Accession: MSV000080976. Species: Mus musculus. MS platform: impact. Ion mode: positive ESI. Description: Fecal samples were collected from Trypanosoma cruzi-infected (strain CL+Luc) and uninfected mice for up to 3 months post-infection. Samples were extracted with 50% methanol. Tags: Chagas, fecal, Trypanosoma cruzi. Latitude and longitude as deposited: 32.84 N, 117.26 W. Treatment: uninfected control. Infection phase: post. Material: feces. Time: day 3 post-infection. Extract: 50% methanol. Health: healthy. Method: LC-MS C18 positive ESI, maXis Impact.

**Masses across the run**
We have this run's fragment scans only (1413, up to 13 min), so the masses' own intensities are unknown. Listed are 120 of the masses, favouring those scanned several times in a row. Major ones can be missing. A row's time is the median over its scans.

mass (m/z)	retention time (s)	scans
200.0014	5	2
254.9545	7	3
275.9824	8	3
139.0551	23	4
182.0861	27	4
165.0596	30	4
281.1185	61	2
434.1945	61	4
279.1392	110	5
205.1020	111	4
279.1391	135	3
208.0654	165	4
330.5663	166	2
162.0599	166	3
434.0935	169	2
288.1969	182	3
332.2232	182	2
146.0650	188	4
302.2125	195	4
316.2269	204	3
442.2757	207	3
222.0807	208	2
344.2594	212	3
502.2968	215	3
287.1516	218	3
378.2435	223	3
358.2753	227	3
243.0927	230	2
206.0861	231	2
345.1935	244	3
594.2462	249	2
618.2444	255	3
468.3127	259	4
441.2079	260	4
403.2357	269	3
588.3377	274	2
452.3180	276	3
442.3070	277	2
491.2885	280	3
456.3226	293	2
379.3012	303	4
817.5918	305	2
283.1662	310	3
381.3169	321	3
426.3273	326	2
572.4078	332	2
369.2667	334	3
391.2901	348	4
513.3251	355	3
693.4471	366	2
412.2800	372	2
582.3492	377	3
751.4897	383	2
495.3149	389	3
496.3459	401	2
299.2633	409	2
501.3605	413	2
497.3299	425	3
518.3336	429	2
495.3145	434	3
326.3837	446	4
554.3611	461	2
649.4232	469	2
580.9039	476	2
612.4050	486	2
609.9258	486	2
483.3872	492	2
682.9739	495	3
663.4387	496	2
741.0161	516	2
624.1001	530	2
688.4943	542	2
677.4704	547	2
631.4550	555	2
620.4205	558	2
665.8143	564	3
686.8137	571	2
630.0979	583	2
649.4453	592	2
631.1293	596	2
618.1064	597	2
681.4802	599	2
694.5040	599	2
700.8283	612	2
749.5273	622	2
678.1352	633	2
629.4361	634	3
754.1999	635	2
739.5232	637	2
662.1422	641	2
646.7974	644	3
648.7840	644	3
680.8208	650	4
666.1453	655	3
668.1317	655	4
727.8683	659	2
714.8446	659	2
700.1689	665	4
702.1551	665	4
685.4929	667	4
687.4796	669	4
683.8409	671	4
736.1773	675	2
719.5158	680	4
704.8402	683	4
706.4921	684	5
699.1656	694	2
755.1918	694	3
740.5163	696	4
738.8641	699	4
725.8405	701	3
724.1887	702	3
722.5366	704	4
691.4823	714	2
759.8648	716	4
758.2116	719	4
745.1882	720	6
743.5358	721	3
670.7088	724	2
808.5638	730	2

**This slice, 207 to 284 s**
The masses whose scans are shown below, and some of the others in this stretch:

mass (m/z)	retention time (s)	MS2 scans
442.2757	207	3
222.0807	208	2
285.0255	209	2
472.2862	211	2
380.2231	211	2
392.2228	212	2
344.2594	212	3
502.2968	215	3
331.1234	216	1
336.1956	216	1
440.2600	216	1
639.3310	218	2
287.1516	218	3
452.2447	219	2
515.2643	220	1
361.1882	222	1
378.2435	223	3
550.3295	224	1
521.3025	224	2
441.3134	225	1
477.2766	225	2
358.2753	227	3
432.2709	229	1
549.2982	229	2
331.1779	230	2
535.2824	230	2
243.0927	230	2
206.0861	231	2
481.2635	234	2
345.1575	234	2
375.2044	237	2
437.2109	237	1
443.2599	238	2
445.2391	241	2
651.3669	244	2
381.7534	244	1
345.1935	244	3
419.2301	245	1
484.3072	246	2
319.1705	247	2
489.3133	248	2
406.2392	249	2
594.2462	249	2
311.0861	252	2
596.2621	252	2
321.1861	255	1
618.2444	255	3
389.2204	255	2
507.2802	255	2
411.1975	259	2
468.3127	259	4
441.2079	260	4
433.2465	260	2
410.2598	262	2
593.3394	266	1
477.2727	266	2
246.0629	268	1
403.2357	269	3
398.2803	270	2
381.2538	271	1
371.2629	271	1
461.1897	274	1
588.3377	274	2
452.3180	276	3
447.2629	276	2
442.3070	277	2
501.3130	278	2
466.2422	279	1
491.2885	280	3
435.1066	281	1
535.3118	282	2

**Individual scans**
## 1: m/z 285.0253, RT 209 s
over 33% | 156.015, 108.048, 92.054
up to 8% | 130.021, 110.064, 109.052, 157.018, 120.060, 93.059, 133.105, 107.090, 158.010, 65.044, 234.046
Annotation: Likely Sulfachloropyridazine, Nc1ccc(S(=O)(=O)Nc2ccc(Cl)nn2)cc1 (C10H9ClN4O2S, [M+H]+).

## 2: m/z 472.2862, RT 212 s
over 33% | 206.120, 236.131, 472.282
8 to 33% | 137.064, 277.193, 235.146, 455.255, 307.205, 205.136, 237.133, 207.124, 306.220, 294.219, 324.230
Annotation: Tentative composition C26H38N3O5+. Confidence 0.64.
Annotated peaks: 205.136 = C12H17N2O+; 206.120 = C12H16NO2+; 235.146 = C13H19N2O2+; 236.131 = C13H18NO3+; 277.193 = C16H25N2O2+; 294.219 = C16H28N3O2+; 306.220 = C17H28N3O2+; 324.230 = C17H30N3O3+; 455.255 = C26H35N2O5+ loss of NH3; 472.282 = C26H38N3O5+ (precursor)
Ranked candidates for C26H37N3O5 [M+H]+: COc1cc(CCC(=O)NCCCN(CCCCN)C(=O)CCc2ccc(O)cc2)ccc1O (in silico) 0.07; COc1cc(CCC(=O)NCCCCNCCCNC(=O)CCc2ccc(O)cc2)ccc1O (in silico) 0.03; other 0.90

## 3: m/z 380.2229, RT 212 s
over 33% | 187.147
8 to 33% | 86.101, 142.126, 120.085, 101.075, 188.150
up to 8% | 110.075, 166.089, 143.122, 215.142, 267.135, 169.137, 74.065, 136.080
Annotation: Tentative composition C19H30N3O5+. This scan alone may not settle the call.

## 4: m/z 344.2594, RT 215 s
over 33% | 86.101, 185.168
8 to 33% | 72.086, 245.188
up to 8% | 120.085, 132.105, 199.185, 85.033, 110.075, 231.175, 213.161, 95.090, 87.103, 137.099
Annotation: Tentative composition C17H34N3O4+. This scan alone may not settle the call. Much of the strong signal is not assigned to this ion.

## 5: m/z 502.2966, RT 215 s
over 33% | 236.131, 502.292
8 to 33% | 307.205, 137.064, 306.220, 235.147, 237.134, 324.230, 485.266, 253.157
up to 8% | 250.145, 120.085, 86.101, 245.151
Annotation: Tentative composition C27H40N3O6+. Confidence 0.60.
Annotated peaks: 235.147 = C13H19N2O2+; 236.131 = C13H18NO3+; 245.151 = C11H21N2O4+; 250.145 = C14H20NO3+; 253.157 = C13H21N2O3+; 306.220 = C17H28N3O2+; 324.230 = C17H30N3O3+; 485.266 = C27H37N2O6+ loss of NH3; 502.292 = C27H40N3O6+ (precursor)
Ranked candidates for C27H39N3O6 [M+H]+: COc1cc(CCC(=O)NCCCN(CCCCN)C(=O)CCc2ccc(O)c(OC)c2)ccc1O (in silico) 0.09; COc1cc(CCC(=O)NCCCCNCCCNC(=O)CCc2ccc(O)c(OC)c2)ccc1O (in silico) 0.04; other 0.87

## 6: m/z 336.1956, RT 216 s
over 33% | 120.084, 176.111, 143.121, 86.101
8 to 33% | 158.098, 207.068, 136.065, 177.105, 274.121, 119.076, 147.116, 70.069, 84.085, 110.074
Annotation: Tentative composition C17H26N3O4+. This scan alone may not settle the call. Much of the strong signal is not assigned to this ion.

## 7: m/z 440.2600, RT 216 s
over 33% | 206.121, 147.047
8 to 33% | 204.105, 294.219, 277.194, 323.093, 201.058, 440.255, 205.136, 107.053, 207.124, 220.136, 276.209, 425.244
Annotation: Ion C25H34N3O4+, likely [M+H]+ of C25H33N3O4; structure open. This scan alone may not settle the call. Confidence 0.79.
Annotated peaks: 205.136 = C12H17N2O+; 206.121 = C12H16NO2+; 220.136 = C13H18NO2+; 276.209 = C16H26N3O+; 277.194 = C16H25N2O2+; 294.219 = C16H28N3O2+

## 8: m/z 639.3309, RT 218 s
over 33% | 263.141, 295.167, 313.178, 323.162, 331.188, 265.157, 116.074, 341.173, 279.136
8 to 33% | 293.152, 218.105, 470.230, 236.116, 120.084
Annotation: Ion C30H47N4O11+, likely [M+H]+ of C30H46N4O11; structure open. This scan alone may not settle the call. Confidence 0.71.
Annotated peaks: 218.105 = C9H16NO5+; 236.116 = C9H18NO6+; 263.141 = C14H19N2O3+; 265.157 = C14H21N2O3+; 279.136 = C14H19N2O4+; 293.152 = C15H21N2O4+; 295.167 = C15H23N2O4+; 313.178 = C15H25N2O5+; 323.162 = C16H23N2O5+; 331.188 = C15H27N2O6+; 341.173 = C16H25N2O6+
Ranked candidates for C30H46N4O11 [M+H]+: CC(C)CC(NC(=O)C(NCC(=O)C(O)C(O)C(O)CO)C(C)O)C(=O)NC(Cc1ccccc1)C(=O)N1CCCC1C(=O)O (in silico) 0.06; CCC(C)C(NC(=O)C(NCC(=O)C(O)C(O)C(O)CO)C(C)O)C(=O)NC(Cc1ccccc1)C(=O)N1CCCC1C(=O)O (in silico) 0.05; other 0.89

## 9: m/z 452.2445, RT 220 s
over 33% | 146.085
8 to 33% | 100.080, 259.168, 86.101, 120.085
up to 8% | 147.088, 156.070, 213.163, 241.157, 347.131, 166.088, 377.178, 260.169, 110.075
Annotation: Ion C22H34N3O7+, likely [M+H]+ of C22H33N3O7; structure open. Confidence 0.87. Class: Carboxylic acids and derivatives.
Annotated peaks: 166.088 = C9H12NO2+; 213.163 = C11H21N2O2+; 241.157 = C12H21N2O3+

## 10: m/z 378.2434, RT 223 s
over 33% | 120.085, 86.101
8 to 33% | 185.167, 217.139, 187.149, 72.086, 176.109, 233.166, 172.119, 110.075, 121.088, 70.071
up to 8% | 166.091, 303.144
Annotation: Composition C20H32N3O4+; not identified further. This scan alone may not settle the call. Much of the strong signal is not assigned to this ion.

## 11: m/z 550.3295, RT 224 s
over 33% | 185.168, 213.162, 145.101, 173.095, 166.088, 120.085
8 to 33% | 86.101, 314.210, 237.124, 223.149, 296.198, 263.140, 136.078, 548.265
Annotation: Ion C27H44N5O7+, likely [M+H]+ of C27H43N5O7; structure open. Confidence 0.96. Class: Carboxylic acids and derivatives.
Annotated peaks: 145.101 = C11H13+; 166.088 = C9H12NO2+; 213.162 = C11H21N2O2+; 223.149 = C17H19+; 237.124 = C12H17N2O3+; 263.140 = C14H19N2O3+; 296.198 = C15H26N3O3+; 314.210 = C15H28N3O4+
Ranked candidates for C27H43N5O7 [M+H]+: CC(C)CC(NC(=O)C(N)C(C)C)C(=O)NC(C(=O)NC(C)C(=O)NC(Cc1ccccc1)C(=O)O)C(C)O (in silico) 0.14; other 0.86

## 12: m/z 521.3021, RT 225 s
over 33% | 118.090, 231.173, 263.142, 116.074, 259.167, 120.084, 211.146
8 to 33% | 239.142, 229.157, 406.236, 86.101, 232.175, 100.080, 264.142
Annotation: Ion C26H41N4O7+, likely [M+H]+ of C26H40N4O7; structure open. Confidence 0.88. Class: Carboxylic acids and derivatives. This scan alone may not settle the call.
Annotated peaks: 211.146 = C11H19N2O2+; 229.157 = C11H21N2O3+; 231.173 = C11H23N2O3+; 239.142 = C12H19N2O3+; 259.167 = C12H23N2O4+; 264.142 = C18H18NO+; 406.236 = C21H32N3O5+

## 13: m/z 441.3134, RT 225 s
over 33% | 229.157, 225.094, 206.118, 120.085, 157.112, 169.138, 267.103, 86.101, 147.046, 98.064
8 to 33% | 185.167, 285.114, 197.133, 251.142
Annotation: Tentative composition C22H41N4O5+. This scan alone may not settle the call. Confidence 0.69.
Annotated peaks: 147.046 = C9H7O2+; 185.167 = C10H21N2O+; 197.133 = C15H17+; 206.118 = C12H16NO2+; 225.094 = C15H13O2+; 229.157 = C11H21N2O3+; 251.142 = C13H19N2O3+

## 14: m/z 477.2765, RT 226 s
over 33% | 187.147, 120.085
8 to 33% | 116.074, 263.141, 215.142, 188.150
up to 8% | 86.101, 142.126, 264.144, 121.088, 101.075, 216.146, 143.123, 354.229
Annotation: Tentative composition C24H37N4O6+. This scan alone may not settle the call.

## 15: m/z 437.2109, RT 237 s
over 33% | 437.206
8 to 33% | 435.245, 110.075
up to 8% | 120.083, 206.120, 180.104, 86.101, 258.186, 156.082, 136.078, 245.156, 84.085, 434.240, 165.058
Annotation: Not annotated.

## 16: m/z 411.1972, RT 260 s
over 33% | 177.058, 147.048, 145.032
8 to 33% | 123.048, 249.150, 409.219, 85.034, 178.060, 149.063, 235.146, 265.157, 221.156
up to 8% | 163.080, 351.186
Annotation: Tentative composition C23H27N2O5+. This scan alone may not settle the call.

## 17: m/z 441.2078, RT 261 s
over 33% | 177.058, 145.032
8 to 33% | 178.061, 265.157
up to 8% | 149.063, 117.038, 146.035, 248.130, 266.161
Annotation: [M+H]+ of C24H28N2O6; best candidate, uncertain: Diferuloyl putrescine, COc1cc(C=CC(=O)NCCCCNC(=O)C=Cc2ccc(O)c(OC)c2)ccc1O. This scan alone may not settle the call. Confidence 0.60.
Annotated peaks: 265.157 = C14H21N2O3+
Ranked candidates for C24H28N2O6 [M+H]+: Diferuloyl putrescine, COc1cc(C=CC(=O)NCCCCNC(=O)C=Cc2ccc(O)c(OC)c2)ccc1O 0.60; other 0.40

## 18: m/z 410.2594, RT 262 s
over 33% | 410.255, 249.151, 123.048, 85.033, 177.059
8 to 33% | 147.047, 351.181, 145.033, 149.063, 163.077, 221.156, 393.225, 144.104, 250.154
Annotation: Tentative composition C22H36NO6+.

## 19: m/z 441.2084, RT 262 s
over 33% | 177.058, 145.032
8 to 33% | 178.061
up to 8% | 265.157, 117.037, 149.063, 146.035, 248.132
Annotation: Tentative formulas, best first: C21H33N2O6S+, score 0.12.

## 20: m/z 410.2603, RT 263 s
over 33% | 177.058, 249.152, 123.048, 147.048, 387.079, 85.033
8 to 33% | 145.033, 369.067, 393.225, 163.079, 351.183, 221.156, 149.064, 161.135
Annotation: Tentative formulas, best first: C19H40NO6S+, score 0.11.

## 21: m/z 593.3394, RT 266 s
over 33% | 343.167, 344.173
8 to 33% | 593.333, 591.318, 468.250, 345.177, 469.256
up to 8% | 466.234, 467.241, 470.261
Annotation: Ion C33H45N4O6+, likely [M+H]+ of C33H44N4O6; structure open. This scan alone may not settle the call. Confidence 0.79.
Annotated peaks: 343.167 = C19H23N2O4+; 466.234 = C26H32N3O5+; 468.250 = C26H34N3O5+; 593.333 = C33H45N4O6+ (precursor)
Ranked candidates for C33H44N4O6 [M+H]+: CCC1=C(C)C(=O)NC1CC1=NC(=Cc2[nH]c(CC3NC(=O)C(CC)C3C)c(C)c2CCC(=O)O)C(CCC(=O)O)=C1C (in silico) 0.10; CCC=C(C)C(Cc1[nH]c(C=C2N=C(CC3NC(=O)C(C)=C3CC)C(C)=C2CCC(=O)O)c(CCC(=O)O)c1C)NC=O 0.03; other 0.87

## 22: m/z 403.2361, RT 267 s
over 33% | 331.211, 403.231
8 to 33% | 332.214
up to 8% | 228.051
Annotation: Ion C18H36NaO8+, likely [M+Na]+ of C18H36O8; structure open. This scan alone may not settle the call. Confidence 0.88.
Ranked candidates for C18H36O8 [M+Na]+: CC(O)COC(C)COC(C)COC(C)COC(C)COCCC(=O)O 0.17; CCC(C)COCCOCCOCCOCCOCCOCCC(=O)O 0.12; other 0.71

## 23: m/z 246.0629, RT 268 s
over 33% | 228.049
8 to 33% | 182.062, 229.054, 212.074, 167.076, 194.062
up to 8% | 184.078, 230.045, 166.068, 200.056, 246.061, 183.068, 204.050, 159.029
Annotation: Tentative formulas, best first: C10H13FNO3S+, score 0.13.

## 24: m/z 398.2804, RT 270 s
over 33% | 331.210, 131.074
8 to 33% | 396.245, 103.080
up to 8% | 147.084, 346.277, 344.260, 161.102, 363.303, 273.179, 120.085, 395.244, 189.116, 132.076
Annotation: Appears at about the same time as scan 22, and together they fit one molecule, C18H36O8, as [M+Na]+ there and [M+NH4]+ here. The ion is then C18H40NO8+.

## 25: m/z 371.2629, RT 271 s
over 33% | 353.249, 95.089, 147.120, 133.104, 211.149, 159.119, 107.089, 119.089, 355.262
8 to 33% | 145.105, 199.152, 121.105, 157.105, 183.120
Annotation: Composition C24H35O3+; not identified further. Much of the strong signal is not assigned to this ion.

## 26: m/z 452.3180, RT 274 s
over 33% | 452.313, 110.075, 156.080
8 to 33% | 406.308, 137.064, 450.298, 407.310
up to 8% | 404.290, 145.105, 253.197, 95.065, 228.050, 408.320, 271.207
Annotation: Tentative composition C24H42N3O5+. This scan alone may not settle the call.

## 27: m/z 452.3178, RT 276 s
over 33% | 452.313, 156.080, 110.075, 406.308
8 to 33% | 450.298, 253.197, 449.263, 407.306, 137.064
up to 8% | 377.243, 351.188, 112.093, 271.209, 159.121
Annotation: Tentative composition C24H42N3O5+. This scan alone may not settle the call.

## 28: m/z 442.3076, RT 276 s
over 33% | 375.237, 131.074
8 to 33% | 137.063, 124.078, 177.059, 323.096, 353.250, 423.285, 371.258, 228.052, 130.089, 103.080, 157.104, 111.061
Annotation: Unknown.

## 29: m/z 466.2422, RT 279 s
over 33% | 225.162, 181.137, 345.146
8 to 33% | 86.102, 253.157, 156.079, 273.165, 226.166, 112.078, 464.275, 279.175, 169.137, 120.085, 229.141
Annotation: Ion C23H36N3O5S+, likely [M+H]+ of C23H35N3O5S; structure open. Confidence 0.84.
Annotated peaks: 120.085 = C5H14NS+; 225.162 = C12H21N2O2+; 253.157 = C13H21N2O3+; 345.146 = C18H21N2O5+

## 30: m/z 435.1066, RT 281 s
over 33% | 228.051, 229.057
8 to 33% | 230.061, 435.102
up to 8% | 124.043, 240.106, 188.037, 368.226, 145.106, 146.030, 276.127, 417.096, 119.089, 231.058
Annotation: Tentative formulas, best first: C20H23N2O5S2+, score 0.30.

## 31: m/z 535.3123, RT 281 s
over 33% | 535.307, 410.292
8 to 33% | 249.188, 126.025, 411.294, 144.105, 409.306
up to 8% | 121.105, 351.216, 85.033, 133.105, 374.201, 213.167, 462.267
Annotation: Tentative composition C25H47N2O8S+. This scan alone may not settle the call. Confidence 0.72.
Annotated peaks: 133.105 = C7H17S+; 374.201 = C18H32NO5S+; 535.307 = C25H47N2O8S+ (precursor)
Ranked candidates for C25H46N2O8S [M+H]+: C[N+](C)(C)CC(CC(=O)[O-])OC(=O)CCCCCCCC=CCCCCCC(=O)NCCS(=O)(=O)O (in silico) 0.14; other 0.86

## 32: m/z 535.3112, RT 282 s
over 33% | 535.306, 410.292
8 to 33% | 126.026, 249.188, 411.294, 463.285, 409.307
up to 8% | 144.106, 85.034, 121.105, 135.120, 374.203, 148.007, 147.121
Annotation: Tentative composition C25H47N2O8S+. This scan alone may not settle the call. Confidence 0.73.
Annotated peaks: 147.121 = C8H19S+; 148.007 = C4H6NO3S+; 374.203 = C18H32NO5S+; 409.307 = C23H41N2O4+; 535.306 = C25H47N2O8S+ (precursor)
Ranked candidates for C25H46N2O8S [M+H]+: C[N+](C)(C)CC(CC(=O)[O-])OC(=O)CCCCCCCC=CCCCCCC(=O)NCCS(=O)(=O)O (in silico) 0.14; other 0.86

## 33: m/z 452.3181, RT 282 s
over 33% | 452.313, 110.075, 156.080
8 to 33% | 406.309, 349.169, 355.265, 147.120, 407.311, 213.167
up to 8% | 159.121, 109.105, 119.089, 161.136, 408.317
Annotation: Tentative composition C24H42N3O5+. This scan alone may not settle the call.

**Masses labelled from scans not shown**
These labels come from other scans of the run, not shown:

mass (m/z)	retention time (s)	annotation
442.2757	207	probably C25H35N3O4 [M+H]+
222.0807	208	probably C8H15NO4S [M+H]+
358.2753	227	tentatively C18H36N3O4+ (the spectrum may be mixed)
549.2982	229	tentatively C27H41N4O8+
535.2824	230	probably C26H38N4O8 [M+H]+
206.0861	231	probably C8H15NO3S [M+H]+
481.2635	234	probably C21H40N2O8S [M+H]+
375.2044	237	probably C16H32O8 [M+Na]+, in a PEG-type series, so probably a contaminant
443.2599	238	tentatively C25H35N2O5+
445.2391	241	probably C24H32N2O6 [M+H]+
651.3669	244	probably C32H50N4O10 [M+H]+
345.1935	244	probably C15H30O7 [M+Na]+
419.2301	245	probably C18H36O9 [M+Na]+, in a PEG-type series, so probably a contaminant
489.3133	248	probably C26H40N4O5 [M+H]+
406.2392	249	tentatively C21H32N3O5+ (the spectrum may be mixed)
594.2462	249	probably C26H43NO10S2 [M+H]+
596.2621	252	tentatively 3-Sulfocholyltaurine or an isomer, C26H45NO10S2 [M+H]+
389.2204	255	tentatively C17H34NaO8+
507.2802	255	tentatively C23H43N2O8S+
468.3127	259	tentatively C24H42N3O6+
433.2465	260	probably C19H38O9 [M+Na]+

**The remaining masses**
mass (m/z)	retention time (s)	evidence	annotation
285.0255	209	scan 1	likely Sulfachloropyridazine, C10H9ClN4O2S [M+H]+, often an added standard
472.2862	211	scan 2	tentatively C26H38N3O5+
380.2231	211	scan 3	tentatively C19H30N3O5+
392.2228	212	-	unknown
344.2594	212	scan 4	tentatively C17H34N3O4+ (the spectrum may be mixed)
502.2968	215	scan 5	tentatively C27H40N3O6+
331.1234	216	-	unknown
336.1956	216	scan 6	tentatively C17H26N3O4+ (the spectrum may be mixed)
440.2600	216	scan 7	probably C25H33N3O4 [M+H]+
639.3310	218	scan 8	probably C30H46N4O11 [M+H]+
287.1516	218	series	likely a PEG-type polymer or detergent, one of a series with steps of C2H4O
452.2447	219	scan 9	probably C22H33N3O7 [M+H]+
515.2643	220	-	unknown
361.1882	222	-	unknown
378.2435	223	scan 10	probably C20H32N3O4+ (the spectrum may be mixed)
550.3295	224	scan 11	probably C27H43N5O7 [M+H]+
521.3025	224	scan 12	probably C26H40N4O7 [M+H]+
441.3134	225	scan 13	tentatively C22H41N4O5+
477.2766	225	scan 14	tentatively C24H37N4O6+
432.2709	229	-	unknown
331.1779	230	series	likely a PEG-type polymer or detergent, one of a series with steps of C2H4O
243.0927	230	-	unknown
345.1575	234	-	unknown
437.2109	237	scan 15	unknown
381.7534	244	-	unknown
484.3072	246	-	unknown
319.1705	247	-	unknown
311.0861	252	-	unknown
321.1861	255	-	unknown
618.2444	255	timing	probably [M+Na]+ of the molecule that gives 596.2621 (tentatively 3-Sulfocholyltaurine or an isomer)
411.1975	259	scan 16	tentatively C23H27N2O5+
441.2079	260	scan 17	tentatively Diferuloyl putrescine, C24H28N2O6 [M+H]+
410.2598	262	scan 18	tentatively C22H36NO6+
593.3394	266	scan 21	probably C33H44N4O6 [M+H]+
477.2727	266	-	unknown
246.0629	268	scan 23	unknown
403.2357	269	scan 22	probably C18H36O8 [M+Na]+
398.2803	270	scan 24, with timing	probably [M+NH4]+ of the molecule that gives 403.2357 (C18H36O8)
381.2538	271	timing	probably [M+H]+ of the molecule that gives 403.2357 (C18H36O8)
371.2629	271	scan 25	probably C24H35O3+ (the spectrum may be mixed)
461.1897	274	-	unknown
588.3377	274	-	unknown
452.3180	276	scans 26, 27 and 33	tentatively C24H42N3O5+
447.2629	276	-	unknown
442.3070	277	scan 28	unknown
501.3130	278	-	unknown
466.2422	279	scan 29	probably C23H35N3O5S [M+H]+
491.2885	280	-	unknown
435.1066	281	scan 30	unknown
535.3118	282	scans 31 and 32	tentatively C25H47N2O8S+

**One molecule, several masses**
- At 252 s, 2 masses probably come from one molecule, tentatively 3-Sulfocholyltaurine or an isomer (C26H45NO10S2): 596.2621 [M+H]+ and 618.2444 [M+Na]+.
- At 269 s, 3 masses probably come from one molecule, C18H36O8: 403.2357 [M+Na]+, 381.2538 [M+H]+ and 398.2803 [M+NH4]+.